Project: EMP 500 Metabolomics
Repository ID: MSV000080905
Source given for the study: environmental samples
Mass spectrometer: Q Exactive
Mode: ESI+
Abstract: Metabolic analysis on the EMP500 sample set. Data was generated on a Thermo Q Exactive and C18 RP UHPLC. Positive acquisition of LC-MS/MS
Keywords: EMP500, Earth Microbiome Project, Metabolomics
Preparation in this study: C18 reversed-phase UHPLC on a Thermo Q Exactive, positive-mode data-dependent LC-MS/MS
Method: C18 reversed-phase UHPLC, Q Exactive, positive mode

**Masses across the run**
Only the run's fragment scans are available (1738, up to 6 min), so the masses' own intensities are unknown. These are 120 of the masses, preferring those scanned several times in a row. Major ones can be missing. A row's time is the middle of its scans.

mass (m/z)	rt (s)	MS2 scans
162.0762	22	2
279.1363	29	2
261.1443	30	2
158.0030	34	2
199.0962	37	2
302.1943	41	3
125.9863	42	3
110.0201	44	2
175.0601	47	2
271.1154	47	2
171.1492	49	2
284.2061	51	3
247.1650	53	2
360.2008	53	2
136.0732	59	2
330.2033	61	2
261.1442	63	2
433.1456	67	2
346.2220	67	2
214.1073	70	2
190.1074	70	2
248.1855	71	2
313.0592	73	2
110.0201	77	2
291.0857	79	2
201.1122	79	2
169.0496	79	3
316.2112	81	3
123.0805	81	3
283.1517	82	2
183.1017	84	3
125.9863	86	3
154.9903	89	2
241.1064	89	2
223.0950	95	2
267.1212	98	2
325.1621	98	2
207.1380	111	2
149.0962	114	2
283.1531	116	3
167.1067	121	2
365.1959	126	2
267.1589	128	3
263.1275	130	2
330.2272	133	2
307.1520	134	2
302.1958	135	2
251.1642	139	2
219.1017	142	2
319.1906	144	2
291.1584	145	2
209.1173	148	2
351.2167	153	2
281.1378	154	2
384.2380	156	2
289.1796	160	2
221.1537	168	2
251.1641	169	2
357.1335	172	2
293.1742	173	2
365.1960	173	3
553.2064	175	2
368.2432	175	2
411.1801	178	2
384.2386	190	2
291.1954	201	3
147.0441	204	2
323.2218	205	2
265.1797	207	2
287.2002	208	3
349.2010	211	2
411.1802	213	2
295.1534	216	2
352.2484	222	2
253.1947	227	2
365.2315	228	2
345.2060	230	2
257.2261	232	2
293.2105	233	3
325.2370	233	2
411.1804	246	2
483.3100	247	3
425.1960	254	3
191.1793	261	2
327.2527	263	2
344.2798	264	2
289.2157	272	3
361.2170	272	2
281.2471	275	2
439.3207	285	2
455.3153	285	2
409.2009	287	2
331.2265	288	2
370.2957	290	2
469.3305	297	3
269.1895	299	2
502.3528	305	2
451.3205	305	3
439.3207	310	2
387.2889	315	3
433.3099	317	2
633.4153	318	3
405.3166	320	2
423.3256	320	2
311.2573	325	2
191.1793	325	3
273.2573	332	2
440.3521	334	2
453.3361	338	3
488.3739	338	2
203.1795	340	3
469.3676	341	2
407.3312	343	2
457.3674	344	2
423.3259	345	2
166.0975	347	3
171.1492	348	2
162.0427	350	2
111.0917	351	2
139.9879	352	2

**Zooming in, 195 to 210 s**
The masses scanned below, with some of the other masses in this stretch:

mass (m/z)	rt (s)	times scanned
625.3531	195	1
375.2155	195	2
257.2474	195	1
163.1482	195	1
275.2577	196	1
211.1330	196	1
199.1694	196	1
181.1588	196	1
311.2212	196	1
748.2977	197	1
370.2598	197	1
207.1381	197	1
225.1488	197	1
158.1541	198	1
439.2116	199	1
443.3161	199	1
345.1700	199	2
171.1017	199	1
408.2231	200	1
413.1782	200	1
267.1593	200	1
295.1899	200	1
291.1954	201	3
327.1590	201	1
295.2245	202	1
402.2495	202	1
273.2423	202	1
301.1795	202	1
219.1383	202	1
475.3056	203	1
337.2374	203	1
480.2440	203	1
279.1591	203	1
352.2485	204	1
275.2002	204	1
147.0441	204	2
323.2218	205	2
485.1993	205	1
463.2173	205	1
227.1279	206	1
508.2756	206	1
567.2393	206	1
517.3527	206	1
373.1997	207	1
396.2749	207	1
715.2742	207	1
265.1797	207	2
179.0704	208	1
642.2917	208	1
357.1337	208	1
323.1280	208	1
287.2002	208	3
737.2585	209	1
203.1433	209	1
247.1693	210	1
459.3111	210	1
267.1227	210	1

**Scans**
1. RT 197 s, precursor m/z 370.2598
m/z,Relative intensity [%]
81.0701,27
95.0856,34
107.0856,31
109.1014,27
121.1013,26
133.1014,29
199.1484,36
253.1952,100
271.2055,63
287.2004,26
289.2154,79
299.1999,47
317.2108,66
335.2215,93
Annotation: Likely formula C20H32O5 ([M+NH4]+, ion C20H36NO5+).
Annotated peaks: 81.0701 = C6H9+; 95.0856 = C7H11+; 107.0856 = C8H11+; 109.1014 = C8H13+; 199.1484 = C15H19+; 253.1952 = C19H25+; 271.2055 = C19H27O+; 287.2004 = C19H27O2+; 289.2154 = C19H29O2+; 299.1999 = C20H27O2+; 317.2108 = C20H29O3+; 335.2215 = C20H31O4+

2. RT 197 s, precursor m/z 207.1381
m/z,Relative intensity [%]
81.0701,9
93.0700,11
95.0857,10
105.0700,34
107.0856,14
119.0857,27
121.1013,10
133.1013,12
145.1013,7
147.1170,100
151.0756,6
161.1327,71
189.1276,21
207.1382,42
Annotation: The ion is C13H19O2+.
Annotated peaks: 81.0701 = C6H9+; 93.0700 = C7H9+; 95.0857 = C7H11+; 105.0700 = C8H9+; 107.0856 = C8H11+; 119.0857 = C9H11+; 151.0756 = C9H11O2+; 161.1327 = C12H17+; 189.1276 = C13H17O+; 207.1382 = C13H19O2+ (precursor)

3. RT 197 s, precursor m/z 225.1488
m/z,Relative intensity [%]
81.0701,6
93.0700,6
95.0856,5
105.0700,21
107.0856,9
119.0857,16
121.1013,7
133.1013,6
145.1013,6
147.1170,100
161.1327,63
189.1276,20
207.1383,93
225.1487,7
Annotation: Likely formula C13H20O3 ([M+H]+, ion C13H21O3+).
Annotated peaks: 81.0701 = C6H9+; 93.0700 = C7H9+; 95.0856 = C7H11+; 105.0700 = C8H9+; 107.0856 = C8H11+; 119.0857 = C9H11+; 161.1327 = C12H17+; 189.1276 = C13H17O+; 207.1383 = C13H19O2+; 225.1487 = C13H21O3+ (precursor)

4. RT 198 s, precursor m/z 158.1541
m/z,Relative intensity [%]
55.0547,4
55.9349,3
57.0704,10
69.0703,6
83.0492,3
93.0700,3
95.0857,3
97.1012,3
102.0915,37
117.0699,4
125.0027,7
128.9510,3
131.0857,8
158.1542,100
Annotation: Likely formula C9H19NO ([M+H]+, ion C9H20NO+).
Annotated peaks: 55.0547 = C4H7+; 57.0704 = C4H9+; 69.0703 = C5H9+; 83.0492 = C5H7O+; 95.0857 = C7H11+; 97.1012 = C7H13+; 102.0915 = C5H12NO+; 158.1542 = C9H20NO+ (precursor)

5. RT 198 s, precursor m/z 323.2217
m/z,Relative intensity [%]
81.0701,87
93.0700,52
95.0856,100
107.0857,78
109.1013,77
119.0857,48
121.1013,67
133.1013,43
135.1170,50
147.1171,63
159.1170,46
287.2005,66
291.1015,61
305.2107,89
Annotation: The ion is C19H31O4+.
Annotated peaks: 81.0701 = C6H9+; 93.0700 = C7H9+; 95.0856 = C7H11+; 107.0857 = C8H11+; 109.1013 = C8H13+; 119.0857 = C9H11+; 287.2005 = C19H27O2+; 305.2107 = C19H29O3+

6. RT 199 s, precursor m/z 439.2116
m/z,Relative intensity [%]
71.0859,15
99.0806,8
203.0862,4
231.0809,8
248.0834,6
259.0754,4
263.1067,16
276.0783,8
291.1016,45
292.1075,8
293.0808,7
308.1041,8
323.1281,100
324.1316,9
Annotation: Likely formula C26H30O6 ([M+H]+, ion C26H31O6+).
Annotated peaks: 71.0859 = C5H11+; 99.0806 = C6H11O+; 231.0809 = C17H11O+; 263.1067 = C18H15O2+; 291.1016 = C19H15O3+; 293.0808 = C18H13O4+; 323.1281 = C20H19O4+

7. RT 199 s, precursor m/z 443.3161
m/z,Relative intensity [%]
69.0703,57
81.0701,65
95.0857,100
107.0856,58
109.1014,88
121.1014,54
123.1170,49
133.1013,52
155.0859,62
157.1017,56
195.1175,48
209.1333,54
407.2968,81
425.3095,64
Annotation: Ion formula probably C28H43O4+.
Annotated peaks: 69.0703 = C5H9+; 81.0701 = C6H9+; 95.0857 = C7H11+; 107.0856 = C8H11+; 109.1014 = C8H13+; 155.0859 = C12H11+; 157.1017 = C12H13+; 195.1175 = C15H15+; 209.1333 = C16H17+; 407.2968 = C28H39O2+

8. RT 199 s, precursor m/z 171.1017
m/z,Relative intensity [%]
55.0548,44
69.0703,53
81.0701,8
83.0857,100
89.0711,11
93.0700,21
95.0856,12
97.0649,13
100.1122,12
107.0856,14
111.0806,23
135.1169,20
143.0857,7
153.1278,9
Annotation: The ion is C9H15O3+.
Annotated peaks: 55.0548 = C4H7+; 69.0703 = C5H9+; 81.0701 = C6H9+; 83.0857 = C6H11+; 93.0700 = C7H9+; 95.0856 = C7H11+; 97.0649 = C6H9O+; 107.0856 = C8H11+; 111.0806 = C7H11O+

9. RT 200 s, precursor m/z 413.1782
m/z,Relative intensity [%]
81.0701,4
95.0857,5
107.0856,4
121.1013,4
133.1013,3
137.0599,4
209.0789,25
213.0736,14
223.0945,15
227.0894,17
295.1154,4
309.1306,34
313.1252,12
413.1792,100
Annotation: Likely formula C18H30O9 ([M+Na]+, ion C18H30NaO9+).
Annotated peaks: 81.0701 = C6H9+; 95.0857 = C7H11+; 107.0856 = C8H11+; 137.0599 = C8H9O2+; 209.0789 = C9H14NaO4+; 213.0736 = C8H14NaO5+; 223.0945 = C10H16NaO4+; 227.0894 = C9H16NaO5+; 295.1154 = C13H20NaO6+; 309.1306 = C14H22NaO6+; 313.1252 = C13H22NaO7+; 413.1792 = C18H30NaO9+ (precursor)

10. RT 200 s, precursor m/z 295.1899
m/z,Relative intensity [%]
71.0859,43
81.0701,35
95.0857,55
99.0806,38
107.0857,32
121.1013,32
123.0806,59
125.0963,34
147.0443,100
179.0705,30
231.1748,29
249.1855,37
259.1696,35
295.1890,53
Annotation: The ion is C17H27O4+.
Annotated peaks: 71.0859 = C5H11+; 81.0701 = C6H9+; 95.0857 = C7H11+; 99.0806 = C6H11O+; 107.0857 = C8H11+; 123.0806 = C8H11O+; 125.0963 = C8H13O+; 147.0443 = C9H7O2+; 179.0705 = C10H11O3+; 231.1748 = C16H23O+; 249.1855 = C16H25O2+; 259.1696 = C17H23O2+; 295.1890 = C17H27O4+ (precursor)

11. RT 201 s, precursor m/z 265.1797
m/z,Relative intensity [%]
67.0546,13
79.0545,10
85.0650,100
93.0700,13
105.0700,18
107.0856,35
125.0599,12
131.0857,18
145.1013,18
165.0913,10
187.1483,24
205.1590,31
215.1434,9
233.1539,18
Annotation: The ion is C16H25O3+.
Annotated peaks: 67.0546 = C5H7+; 79.0545 = C6H7+; 85.0650 = C5H9O+; 93.0700 = C7H9+; 105.0700 = C8H9+; 107.0856 = C8H11+; 125.0599 = C7H9O2+; 165.0913 = C10H13O2+; 187.1483 = C14H19+; 205.1590 = C14H21O+; 215.1434 = C15H19O+; 233.1539 = C15H21O2+

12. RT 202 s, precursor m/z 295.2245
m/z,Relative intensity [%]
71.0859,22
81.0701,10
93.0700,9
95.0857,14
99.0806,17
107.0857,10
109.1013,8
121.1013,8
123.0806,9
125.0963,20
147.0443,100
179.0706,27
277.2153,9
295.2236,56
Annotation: By mass alone: 99.0806 C6H11O+, 95.0857 C7H11+, 93.0700 C7H9+, 81.0701 C6H9+, 71.0859 C5H11+. Ranked ion formulas (unconfirmed): C16H32NaO3+ 0.14.

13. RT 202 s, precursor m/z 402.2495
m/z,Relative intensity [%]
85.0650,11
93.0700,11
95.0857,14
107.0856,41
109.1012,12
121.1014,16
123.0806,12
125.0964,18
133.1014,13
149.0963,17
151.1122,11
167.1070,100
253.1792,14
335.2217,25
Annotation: Ion formula probably C20H36NO7+. This ion alone may not settle the call.
Annotated peaks: 85.0650 = C5H9O+; 93.0700 = C7H9+; 95.0857 = C7H11+; 107.0856 = C8H11+; 109.1012 = C8H13+; 123.0806 = C8H11O+; 125.0964 = C8H13O+; 149.0963 = C10H13O+; 151.1122 = C10H15O+; 167.1070 = C10H15O2+; 253.1792 = C15H25O3+

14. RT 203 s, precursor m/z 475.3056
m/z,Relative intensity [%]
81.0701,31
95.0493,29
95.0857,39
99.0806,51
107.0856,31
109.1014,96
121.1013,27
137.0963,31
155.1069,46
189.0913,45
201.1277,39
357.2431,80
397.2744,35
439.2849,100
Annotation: Likely formula C28H42O6 ([M+H]+, ion C28H43O6+).
Annotated peaks: 81.0701 = C6H9+; 95.0493 = C6H7O+; 95.0857 = C7H11+; 99.0806 = C6H11O+; 107.0856 = C8H11+; 109.1014 = C8H13+; 137.0963 = C9H13O+; 155.1069 = C9H15O2+; 189.0913 = C12H13O2+; 201.1277 = C14H17O+; 357.2431 = C23H33O3+; 397.2744 = C26H37O3+; 439.2849 = C28H39O4+
Structure candidates for C28H42O6 [M+H]+, most likely first: Ambruticin, CCC1OC(C(C)=CC(C)C=CC2C(C)C2C=CC2OC(CC(=O)O)CC(O)C2O)CC=C1C (0.25); none of these (0.75)

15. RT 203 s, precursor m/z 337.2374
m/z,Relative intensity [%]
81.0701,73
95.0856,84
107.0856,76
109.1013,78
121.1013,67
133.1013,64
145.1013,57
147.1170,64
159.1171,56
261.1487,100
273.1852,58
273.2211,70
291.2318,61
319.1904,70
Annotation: Likely formula C20H32O4 ([M+H]+, ion C20H33O4+).
Annotated peaks: 81.0701 = C6H9+; 95.0856 = C7H11+; 107.0856 = C8H11+; 109.1013 = C8H13+; 273.1852 = C18H25O2+; 273.2211 = C19H29O+; 291.2318 = C19H31O2+
Structure candidates for C20H32O4 [M+H]+, most likely first: C=C1CCC2C(C)(C(=O)O)CCCC2(C)C1CCC(=CCO)CO (0.08); 14,15-Dihydroxy-8(17),13(16)-labdadien-19-oic acid, C=C(CCC1C(=C)CCC2C(C)(C(=O)O)CCCC12C)C(O)CO (0.04); Dihydroagathic acid, C=C1CCC2C(C)(C(=O)O)CCCC2(C)C1CCC(C)CC(=O)O (0.04); none of these (0.84)

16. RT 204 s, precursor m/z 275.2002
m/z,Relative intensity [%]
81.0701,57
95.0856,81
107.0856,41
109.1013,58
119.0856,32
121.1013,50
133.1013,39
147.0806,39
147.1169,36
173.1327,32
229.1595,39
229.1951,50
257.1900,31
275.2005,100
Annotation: The ion is C18H27O2+.
Annotated peaks: 81.0701 = C6H9+; 95.0856 = C7H11+; 107.0856 = C8H11+; 109.1013 = C8H13+; 119.0856 = C9H11+; 147.0806 = C10H11O+; 229.1595 = C16H21O+; 229.1951 = C17H25+; 257.1900 = C18H25O+; 275.2005 = C18H27O2+ (precursor)

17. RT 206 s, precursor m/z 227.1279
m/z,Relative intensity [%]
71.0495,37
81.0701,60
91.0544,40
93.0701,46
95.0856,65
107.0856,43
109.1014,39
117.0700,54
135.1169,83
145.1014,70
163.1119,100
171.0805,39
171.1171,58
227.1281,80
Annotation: The ion is C12H19O4+. This scan alone may not settle the call.
Annotated peaks: 71.0495 = C4H7O+; 81.0701 = C6H9+; 91.0544 = C7H7+; 93.0701 = C7H9+; 95.0856 = C7H11+; 107.0856 = C8H11+; 109.1014 = C8H13+; 117.0700 = C9H9+; 163.1119 = C11H15O+; 227.1281 = C12H19O4+ (precursor)

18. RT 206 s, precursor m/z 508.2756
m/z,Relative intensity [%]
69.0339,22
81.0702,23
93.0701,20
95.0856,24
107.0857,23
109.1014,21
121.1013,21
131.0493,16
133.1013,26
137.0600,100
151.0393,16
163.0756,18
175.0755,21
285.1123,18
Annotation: Ranked ion formulas (unconfirmed): C23H42NO11+ 0.88. Top candidate: [M+NH4]+ of C23H38O11. If C23H42NO11+: fragments: 175.0755 C11H11O2+, 163.0756 C10H11O2+, 151.0393 C8H7O3+, 137.0600 C8H9O2+, 131.0493 C9H7O+, 109.1014 C8H13+, 107.0857 C8H11+, 95.0856 C7H11+, 93.0701 C7H9+, 81.0702 C6H9+, 69.0339 C4H5O+.

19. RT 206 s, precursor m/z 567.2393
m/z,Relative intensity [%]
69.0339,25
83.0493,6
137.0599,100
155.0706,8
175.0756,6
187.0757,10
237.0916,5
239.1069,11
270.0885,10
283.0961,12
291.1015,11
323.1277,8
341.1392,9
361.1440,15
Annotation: Ranked ion formulas (unconfirmed): C23H39N2O14+ 0.65; C35H35O7+ 0.12. If C23H39N2O14+: fragments: 361.1440 C11H25N2O11+, 341.1392 C20H21O5+, 291.1015 C19H15O3+, 283.0961 C17H15O4+, 239.1069 C16H15O2+, 237.0916 C16H13O2+, 187.0757 C12H11O2+, 175.0756 C11H11O2+, 155.0706 C8H11O3+, 137.0599 C8H9O2+, 83.0493 C5H7O+, 69.0339 C4H5O+.

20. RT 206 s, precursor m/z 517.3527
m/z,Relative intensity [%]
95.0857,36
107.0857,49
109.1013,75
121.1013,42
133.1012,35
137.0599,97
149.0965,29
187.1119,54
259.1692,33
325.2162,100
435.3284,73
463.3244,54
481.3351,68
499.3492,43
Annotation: The ion is C31H49O6+.
Annotated peaks: 95.0857 = C7H11+; 107.0857 = C8H11+; 109.1013 = C8H13+; 137.0599 = C8H9O2+; 149.0965 = C10H13O+; 187.1119 = C13H15O+; 259.1692 = C17H23O2+; 325.2162 = C22H29O2+; 435.3284 = C30H43O2+

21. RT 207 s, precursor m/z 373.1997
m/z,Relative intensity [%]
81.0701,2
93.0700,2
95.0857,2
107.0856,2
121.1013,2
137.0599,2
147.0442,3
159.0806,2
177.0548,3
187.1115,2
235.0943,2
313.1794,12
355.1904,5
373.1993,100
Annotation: Ion formula probably C22H29O5+.
Annotated peaks: 81.0701 = C6H9+; 93.0700 = C7H9+; 95.0857 = C7H11+; 107.0856 = C8H11+; 137.0599 = C8H9O2+; 147.0442 = C9H7O2+; 159.0806 = C11H11O+; 177.0548 = C10H9O3+; 187.1115 = C13H15O+; 313.1794 = C20H25O3+; 355.1904 = C22H27O4+; 373.1993 = C22H29O5+ (precursor)

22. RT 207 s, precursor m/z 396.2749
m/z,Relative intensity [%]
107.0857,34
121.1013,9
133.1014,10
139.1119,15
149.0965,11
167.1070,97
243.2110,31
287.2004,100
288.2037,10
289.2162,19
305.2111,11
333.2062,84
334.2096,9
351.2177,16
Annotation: Likely formula C22H34O5 ([M+NH4]+, ion C22H38NO5+).
Annotated peaks: 107.0857 = C8H11+; 139.1119 = C9H15O+; 149.0965 = C10H13O+; 167.1070 = C10H15O2+; 243.2110 = C18H27+; 287.2004 = C19H27O2+; 289.2162 = C19H29O2+; 305.2111 = C19H29O3+; 333.2062 = C20H29O4+; 351.2177 = C20H31O5+

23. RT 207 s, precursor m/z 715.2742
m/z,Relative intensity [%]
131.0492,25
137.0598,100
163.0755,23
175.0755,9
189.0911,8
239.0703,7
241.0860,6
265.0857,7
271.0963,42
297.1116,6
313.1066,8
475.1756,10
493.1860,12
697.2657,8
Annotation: Likely formula C40H42O12 ([M+H]+, ion C40H43O12+).
Annotated peaks: 131.0492 = C9H7O+; 137.0598 = C8H9O2+; 163.0755 = C10H11O2+; 175.0755 = C11H11O2+; 189.0911 = C12H13O2+; 239.0703 = C15H11O3+; 241.0860 = C15H13O3+; 265.0857 = C17H13O3+; 271.0963 = C16H15O4+; 297.1116 = C18H17O4+; 313.1066 = C18H17O5+; 475.1756 = C28H27O7+; 493.1860 = C28H29O8+; 697.2657 = C40H41O11+

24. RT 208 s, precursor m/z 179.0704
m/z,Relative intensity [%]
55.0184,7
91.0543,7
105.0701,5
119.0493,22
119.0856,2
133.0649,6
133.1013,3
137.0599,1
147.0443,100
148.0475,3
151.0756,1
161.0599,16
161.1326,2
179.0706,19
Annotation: [M+H]+ of Coniferyl aldehyde (C10H10O3); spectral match. COc1cc(C=CC=O)ccc1O.
Annotated peaks: 55.0184 = C3H3O+; 91.0543 = C7H7+ benzyl/tropylium; 105.0701 = C8H9+; 119.0493 = C8H7O+; 133.0649 = C9H9O+; 147.0443 = C9H7O2+ coumaroyl acylium; 151.0756 = C9H11O2+; 161.0599 = C10H9O2+; 179.0706 = C10H11O3+ (precursor)

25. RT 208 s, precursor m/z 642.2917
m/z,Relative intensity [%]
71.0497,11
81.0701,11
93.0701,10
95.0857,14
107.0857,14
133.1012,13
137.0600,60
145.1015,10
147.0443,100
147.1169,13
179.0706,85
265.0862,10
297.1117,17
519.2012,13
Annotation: By mass alone: 107.0857 C8H11+, 95.0857 C7H11+, 93.0701 C7H9+, 81.0701 C6H9+, 71.0497 C4H7O+. Ranked ion formulas (unconfirmed): C34H44NO11+ 0.29.

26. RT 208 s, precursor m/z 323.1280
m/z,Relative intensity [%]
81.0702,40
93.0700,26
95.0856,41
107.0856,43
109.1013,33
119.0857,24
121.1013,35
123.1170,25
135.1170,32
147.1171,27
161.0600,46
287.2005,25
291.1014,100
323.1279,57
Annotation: Ion formula probably C20H19O4+.
Annotated peaks: 81.0702 = C6H9+; 93.0700 = C7H9+; 95.0856 = C7H11+; 107.0856 = C8H11+; 109.1013 = C8H13+; 119.0857 = C9H11+; 161.0600 = C10H9O2+; 291.1014 = C19H15O3+; 323.1279 = C20H19O4+ (precursor)

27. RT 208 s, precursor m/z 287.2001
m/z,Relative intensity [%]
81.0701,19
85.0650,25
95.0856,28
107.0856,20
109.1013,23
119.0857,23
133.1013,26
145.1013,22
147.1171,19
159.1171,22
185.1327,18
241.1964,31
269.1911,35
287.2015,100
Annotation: The ion is C19H27O2+.
Annotated peaks: 81.0701 = C6H9+; 85.0650 = C5H9O+; 95.0856 = C7H11+; 107.0856 = C8H11+; 109.1013 = C8H13+; 119.0857 = C9H11+; 185.1327 = C14H17+; 241.1964 = C18H25+; 269.1911 = C19H25O+; 287.2015 = C19H27O2+ (precursor)

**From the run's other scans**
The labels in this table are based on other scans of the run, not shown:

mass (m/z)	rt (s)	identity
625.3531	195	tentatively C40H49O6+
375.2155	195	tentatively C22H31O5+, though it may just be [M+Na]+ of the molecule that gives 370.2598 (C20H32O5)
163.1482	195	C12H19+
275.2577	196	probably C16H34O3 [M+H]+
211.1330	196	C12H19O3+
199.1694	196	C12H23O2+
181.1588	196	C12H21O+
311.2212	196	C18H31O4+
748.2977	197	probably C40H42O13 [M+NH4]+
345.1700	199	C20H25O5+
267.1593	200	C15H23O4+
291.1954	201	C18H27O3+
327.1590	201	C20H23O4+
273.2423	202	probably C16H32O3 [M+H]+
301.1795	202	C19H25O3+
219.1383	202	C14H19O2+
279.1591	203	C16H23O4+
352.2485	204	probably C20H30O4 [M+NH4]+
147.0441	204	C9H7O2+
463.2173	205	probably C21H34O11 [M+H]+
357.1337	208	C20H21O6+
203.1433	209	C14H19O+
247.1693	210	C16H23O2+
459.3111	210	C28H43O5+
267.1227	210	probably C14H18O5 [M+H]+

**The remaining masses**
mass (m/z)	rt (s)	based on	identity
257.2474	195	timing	probably [M+H-H2O]+ of the molecule that gives 275.2577 (C16H34O3)
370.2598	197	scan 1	probably C20H32O5 [M+NH4]+
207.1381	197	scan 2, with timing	probably [M+H-H2O]+ of the molecule that gives 225.1488 (C13H20O3)
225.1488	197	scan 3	probably C13H20O3 [M+H]+
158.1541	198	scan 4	probably C9H19NO [M+H]+
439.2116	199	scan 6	probably C26H30O6 [M+H]+
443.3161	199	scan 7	tentatively C28H43O4+
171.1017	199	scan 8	C9H15O3+
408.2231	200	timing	probably [M+NH4]+ of the molecule that gives 413.1782 (C18H30O9)
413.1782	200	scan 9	probably C18H30O9 [M+Na]+
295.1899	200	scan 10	C17H27O4+
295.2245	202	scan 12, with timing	probably [M+Na]+ of the molecule that gives 273.2423 (C16H32O3)
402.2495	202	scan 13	tentatively C20H36NO7+
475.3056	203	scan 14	probably C28H42O6 [M+H]+
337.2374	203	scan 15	probably C20H32O4 [M+H]+
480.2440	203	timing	probably [M+NH4]+ of the molecule that gives 463.2173 (C21H34O11)
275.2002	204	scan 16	C18H27O2+
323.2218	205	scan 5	C19H31O4+
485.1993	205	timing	probably [M+Na]+ of the molecule that gives 463.2173 (C21H34O11)
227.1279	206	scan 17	probably C12H19O4+
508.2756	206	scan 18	unlabelled
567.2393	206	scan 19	unlabelled
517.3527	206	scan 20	C31H49O6+
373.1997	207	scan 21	tentatively C22H29O5+
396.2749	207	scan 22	probably C22H34O5 [M+NH4]+
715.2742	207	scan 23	probably C40H42O12 [M+H]+
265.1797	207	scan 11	C16H25O3+
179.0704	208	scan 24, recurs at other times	putatively Coniferyl aldehyde, C10H10O3 [M+H]+ (perhaps background, or a peak's tail)
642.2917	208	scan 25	unlabelled
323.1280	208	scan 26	tentatively C20H19O4+
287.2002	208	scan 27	C19H27O2+
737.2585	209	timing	probably [M+Na]+ of the molecule that gives 715.2742 (C40H42O12)

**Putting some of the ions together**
- At 196 s, 2 masses probably come from one molecule, C16H34O3: 275.2577 [M+H]+ and 257.2474 [M+H-H2O]+.
- At 197 s, 2 masses probably come from one molecule, C13H20O3: 225.1488 [M+H]+ and 207.1381 [M+H-H2O]+.
- At 200 s, 2 masses probably come from one molecule, C18H30O9: 413.1782 [M+Na]+ and 408.2231 [M+NH4]+.
- At 202 s, 2 masses probably come from one molecule, C16H32O3: 273.2423 [M+H]+ and 295.2245 [M+Na]+.
- At 205 s, 3 masses probably come from one molecule, C21H34O11: 463.2173 [M+H]+, 485.1993 [M+Na]+ and 480.2440 [M+NH4]+.
- At 207 s, 2 masses probably come from one molecule, C40H42O12: 715.2742 [M+H]+ and 737.2585 [M+Na]+.